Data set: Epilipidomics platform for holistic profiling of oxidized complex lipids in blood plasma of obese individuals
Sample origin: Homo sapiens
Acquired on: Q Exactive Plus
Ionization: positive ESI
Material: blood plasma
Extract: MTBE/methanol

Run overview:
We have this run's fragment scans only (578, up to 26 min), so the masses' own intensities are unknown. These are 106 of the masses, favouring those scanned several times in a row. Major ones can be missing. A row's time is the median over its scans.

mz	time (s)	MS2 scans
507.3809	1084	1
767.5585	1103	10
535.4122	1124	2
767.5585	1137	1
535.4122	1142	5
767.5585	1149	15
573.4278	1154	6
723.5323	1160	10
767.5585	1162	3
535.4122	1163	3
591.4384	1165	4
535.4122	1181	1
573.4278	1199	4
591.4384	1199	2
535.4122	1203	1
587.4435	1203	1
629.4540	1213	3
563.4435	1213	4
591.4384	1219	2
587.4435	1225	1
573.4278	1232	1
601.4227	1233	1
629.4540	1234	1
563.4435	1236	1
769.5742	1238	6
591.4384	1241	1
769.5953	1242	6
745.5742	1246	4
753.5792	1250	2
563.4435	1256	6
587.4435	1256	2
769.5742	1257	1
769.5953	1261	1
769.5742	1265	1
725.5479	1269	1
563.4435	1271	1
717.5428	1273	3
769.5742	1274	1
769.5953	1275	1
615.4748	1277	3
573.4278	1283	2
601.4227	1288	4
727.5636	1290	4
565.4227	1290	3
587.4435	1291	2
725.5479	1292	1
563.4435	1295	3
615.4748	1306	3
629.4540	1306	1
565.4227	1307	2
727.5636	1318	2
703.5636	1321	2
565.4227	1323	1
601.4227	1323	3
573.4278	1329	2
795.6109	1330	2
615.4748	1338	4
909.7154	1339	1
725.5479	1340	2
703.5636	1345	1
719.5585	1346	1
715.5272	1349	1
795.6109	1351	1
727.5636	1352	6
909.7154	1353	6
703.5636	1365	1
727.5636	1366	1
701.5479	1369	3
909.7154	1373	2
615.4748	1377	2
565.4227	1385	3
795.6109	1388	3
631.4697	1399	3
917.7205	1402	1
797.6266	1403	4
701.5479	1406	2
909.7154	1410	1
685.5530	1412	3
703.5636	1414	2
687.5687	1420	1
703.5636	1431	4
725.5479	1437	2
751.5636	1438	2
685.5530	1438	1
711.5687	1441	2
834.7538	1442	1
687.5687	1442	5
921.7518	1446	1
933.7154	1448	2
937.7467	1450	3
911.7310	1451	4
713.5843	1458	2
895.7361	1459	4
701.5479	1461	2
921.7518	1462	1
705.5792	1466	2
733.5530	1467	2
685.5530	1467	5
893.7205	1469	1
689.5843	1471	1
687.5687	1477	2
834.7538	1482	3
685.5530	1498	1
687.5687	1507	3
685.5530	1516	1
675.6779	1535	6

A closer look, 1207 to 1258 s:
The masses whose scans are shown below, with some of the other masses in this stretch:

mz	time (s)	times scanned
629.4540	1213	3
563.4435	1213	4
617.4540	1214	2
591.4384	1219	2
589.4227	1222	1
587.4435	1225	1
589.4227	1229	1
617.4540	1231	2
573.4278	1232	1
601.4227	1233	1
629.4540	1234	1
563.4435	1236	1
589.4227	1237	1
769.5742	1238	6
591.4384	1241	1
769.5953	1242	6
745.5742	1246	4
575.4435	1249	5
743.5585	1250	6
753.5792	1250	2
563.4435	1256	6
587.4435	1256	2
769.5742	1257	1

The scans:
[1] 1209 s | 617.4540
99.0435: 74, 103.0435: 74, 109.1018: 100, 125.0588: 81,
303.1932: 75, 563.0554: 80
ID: Tentative composition C34H66O7P+. A better scan would help confirm this.

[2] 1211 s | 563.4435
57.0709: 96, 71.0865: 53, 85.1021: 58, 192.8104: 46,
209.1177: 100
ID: C36H60NaO3+; most likely C36H60O3 as [M+Na]+. No structure assigned. A better scan would help confirm this. Estimated probability 0.74.
Candidates for C36H60O3 [M+Na]+, with the chance of each: CC(=O)CCCCCCC(=O)OC1CCC2(C)C(=CCC3C2CCC2(C)C(C(C)CCCC(C)C)CCC32)C1: 12%; CC(C)CCCC(C)C1CCC2C3CC=C4CC(OC(=O)CCCCCCCC=O)CCC4(C)C3CCC12C: 11%; other: 77%
Assigned peaks: 209.1177 = C12H17O3+; 85.1021 = C6H13+; 71.0865 = C5H11+; 57.0709 = C4H9+

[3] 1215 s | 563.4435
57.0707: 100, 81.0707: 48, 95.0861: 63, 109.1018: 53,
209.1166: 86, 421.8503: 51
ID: C36H60NaO3+; most likely C36H60O3 as [M+Na]+. No structure assigned. A better scan would help confirm this. Estimated probability 0.74.
Candidates for C36H60O3 [M+Na]+, with the chance of each: CC(=O)CCCCCCC(=O)OC1CCC2(C)C(=CCC3C2CCC2(C)C(C(C)CCCC(C)C)CCC32)C1: 12%; CC(C)CCCC(C)C1CCC2C3CC=C4CC(OC(=O)CCCCCCCC=O)CCC4(C)C3CCC12C: 11%; other: 77%
Assigned peaks: 209.1166 = C10H18NaO3+; 109.1018 = C8H13+; 95.0861 = C7H11+; 81.0707 = C6H9+; 57.0707 = C4H9+

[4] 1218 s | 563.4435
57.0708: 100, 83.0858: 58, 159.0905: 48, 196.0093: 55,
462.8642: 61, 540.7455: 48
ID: Tentative composition C36H60NaO3+. A better scan would help confirm this. Much of the strong signal is not assigned to this ion.

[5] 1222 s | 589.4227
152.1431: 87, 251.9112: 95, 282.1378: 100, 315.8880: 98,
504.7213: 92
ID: Tentative composition C32H62O7P+. A better scan would help confirm this.

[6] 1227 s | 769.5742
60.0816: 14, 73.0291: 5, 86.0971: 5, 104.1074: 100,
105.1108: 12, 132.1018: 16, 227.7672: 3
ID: Low-mass fragments fit 104.1074 C5H14NO+, 86.0971 C5H12N+. Commonly read as 104.1074 (choline), though other structures fit.

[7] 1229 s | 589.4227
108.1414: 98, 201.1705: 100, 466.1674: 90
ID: Tentative composition C32H62O7P+. A better scan would help confirm this.

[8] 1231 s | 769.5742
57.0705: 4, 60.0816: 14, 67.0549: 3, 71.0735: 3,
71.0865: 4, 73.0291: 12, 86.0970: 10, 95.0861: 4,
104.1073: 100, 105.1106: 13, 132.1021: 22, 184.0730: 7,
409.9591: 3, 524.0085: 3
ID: Low-mass fragments fit 132.1021 C6H14NO2+, 104.1073 C5H14NO+, 86.0970 C5H12N+, 73.0291 C3H5O2+. Commonly read as 104.1073 (choline), though other structures fit.

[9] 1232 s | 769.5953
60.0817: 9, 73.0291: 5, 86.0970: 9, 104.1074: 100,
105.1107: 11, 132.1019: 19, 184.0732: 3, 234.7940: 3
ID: Low-mass fragments fit 104.1074 C5H14NO+, 86.0970 C5H12N+, 73.0291 C3H5O2+. Commonly read as 104.1074 (choline), though other structures fit.

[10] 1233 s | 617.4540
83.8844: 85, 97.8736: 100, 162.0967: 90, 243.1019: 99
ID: Tentative composition C34H66O7P+. A better scan would help confirm this. Much of the strong signal is not assigned to this ion.

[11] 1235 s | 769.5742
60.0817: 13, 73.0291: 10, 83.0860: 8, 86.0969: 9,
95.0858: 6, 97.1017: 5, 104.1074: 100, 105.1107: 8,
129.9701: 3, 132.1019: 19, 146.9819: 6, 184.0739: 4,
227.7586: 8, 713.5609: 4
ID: Low-mass fragments fit 104.1074 C5H14NO+, 97.1017 C7H13+, 95.0858 C7H11+, 86.0969 C5H12N+, 83.0860 C6H11+, 73.0291 C3H5O2+. Commonly read as 104.1074 (choline), though other structures fit.

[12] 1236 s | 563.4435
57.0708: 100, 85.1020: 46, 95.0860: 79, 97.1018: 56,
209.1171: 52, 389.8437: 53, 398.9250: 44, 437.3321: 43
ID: C36H60NaO3+; most likely C36H60O3 as [M+Na]+. No structure assigned. A better scan would help confirm this. Estimated probability 0.73.
Candidates for C36H60O3 [M+Na]+, with the chance of each: CC(=O)CCCCCCC(=O)OC1CCC2(C)C(=CCC3C2CCC2(C)C(C(C)CCCC(C)C)CCC32)C1: 12%; CC(C)CCCC(C)C1CCC2C3CC=C4CC(OC(=O)CCCCCCCC=O)CCC4(C)C3CCC12C: 11%; other: 77%
Assigned peaks: 97.1018 = C7H13+; 95.0860 = C7H11+; 85.1020 = C6H13+; 57.0708 = C4H9+

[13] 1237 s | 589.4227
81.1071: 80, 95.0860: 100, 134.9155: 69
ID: Tentative composition C32H62O7P+. A better scan would help confirm this.

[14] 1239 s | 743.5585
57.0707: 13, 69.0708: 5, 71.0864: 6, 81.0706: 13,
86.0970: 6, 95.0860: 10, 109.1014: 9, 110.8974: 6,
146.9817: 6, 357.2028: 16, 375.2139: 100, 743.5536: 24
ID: Low-mass fragments fit 109.1014 C8H13+, 95.0860 C7H11+, 86.0970 C5H12N+, 81.0706 C6H9+.

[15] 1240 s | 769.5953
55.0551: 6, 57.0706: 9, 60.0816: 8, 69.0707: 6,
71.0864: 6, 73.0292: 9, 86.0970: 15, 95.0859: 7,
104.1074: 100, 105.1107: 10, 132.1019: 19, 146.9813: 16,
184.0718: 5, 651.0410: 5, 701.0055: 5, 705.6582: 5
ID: Low-mass fragments fit 104.1074 C5H14NO+, 95.0859 C7H11+, 86.0970 C5H12N+. Commonly read as 104.1074 (choline), though other structures fit.

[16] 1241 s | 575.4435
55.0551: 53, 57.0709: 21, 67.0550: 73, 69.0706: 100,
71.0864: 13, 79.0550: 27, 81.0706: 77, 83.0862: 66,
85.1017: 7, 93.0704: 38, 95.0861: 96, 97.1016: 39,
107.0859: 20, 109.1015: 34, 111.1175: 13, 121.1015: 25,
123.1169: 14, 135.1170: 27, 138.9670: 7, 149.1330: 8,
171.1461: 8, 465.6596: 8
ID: Low-mass fragments fit 149.1330 C11H17+, 135.1170 C10H15+, 123.1169 C9H15+, 121.1015 C9H13+, 111.1175 C8H15+, 109.1015 C8H13+, 107.0859 C8H11+, 97.1016 C7H13+, 95.0861 C7H11+, 93.0704 C7H9+, 85.1017 C6H13+, 83.0862 C6H11+, 81.0706 C6H9+, 79.0550 C6H7+, 69.0706 C5H9+.

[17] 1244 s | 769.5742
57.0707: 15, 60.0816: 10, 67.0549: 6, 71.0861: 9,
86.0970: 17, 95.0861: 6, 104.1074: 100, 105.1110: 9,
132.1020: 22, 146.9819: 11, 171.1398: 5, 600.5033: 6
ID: Low-mass fragments fit 132.1020 C6H14NO2+, 104.1074 C5H14NO+, 95.0861 C7H11+, 86.0970 C5H12N+, 71.0861 C5H11+, 67.0549 C5H7+. Commonly read as 104.1074 (choline), 86.0970 (leucine or isoleucine immonium), though other structures fit.

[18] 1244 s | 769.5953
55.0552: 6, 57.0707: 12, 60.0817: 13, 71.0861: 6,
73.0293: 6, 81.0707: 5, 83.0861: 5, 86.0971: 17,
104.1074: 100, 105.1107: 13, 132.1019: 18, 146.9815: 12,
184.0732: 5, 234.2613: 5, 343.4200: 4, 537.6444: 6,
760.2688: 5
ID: Low-mass fragments fit 104.1074 C5H14NO+, 86.0971 C5H12N+, 71.0861 C5H11+. Commonly read as 104.1074 (choline), though other structures fit.

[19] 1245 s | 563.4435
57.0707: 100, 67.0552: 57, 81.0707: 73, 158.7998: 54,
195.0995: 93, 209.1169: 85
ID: Tentative composition C36H60NaO3+. Estimated probability 0.58.
Candidates for C36H60O3 [M+Na]+, with the chance of each: CC(C)CCCC(C)C1CCC2C3CC=C4CC(OC(=O)CCCCCCCC=O)CCC4(C)C3CCC12C: 8%; CC(=O)CCCCCCC(=O)OC1CCC2(C)C(=CCC3C2CCC2(C)C(C(C)CCCC(C)C)CCC32)C1: 7%; other: 85%
Assigned peaks: 195.0995 = C9H16NaO3+; 81.0707 = C6H9+; 67.0552 = C5H7+; 57.0707 = C4H9+

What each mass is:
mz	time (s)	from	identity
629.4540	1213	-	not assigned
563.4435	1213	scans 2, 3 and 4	probably C36H60O3 [M+Na]+
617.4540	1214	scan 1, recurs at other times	tentatively C34H66O7P+ (perhaps background, or a peak's tail)
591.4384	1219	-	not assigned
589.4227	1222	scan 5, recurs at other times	tentatively C32H62O7P+ (perhaps background, or a peak's tail)
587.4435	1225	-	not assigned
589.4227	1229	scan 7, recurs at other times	tentatively C32H62O7P+ (perhaps background, or a peak's tail)
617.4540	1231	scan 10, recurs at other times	tentatively C34H66O7P+ (the spectrum may be mixed) (perhaps background, or a peak's tail)
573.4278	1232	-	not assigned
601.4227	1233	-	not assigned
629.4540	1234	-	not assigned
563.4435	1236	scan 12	probably C36H60O3 [M+Na]+
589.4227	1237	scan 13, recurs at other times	tentatively C32H62O7P+ (perhaps background, or a peak's tail)
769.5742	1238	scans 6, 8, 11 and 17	not assigned
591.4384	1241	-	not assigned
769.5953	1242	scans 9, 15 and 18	not assigned
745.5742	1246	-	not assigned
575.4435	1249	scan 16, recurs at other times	not assigned (perhaps background, or a peak's tail)
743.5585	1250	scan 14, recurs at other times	not assigned (perhaps background, or a peak's tail)
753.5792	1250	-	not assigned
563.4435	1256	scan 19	tentatively C36H60NaO3+
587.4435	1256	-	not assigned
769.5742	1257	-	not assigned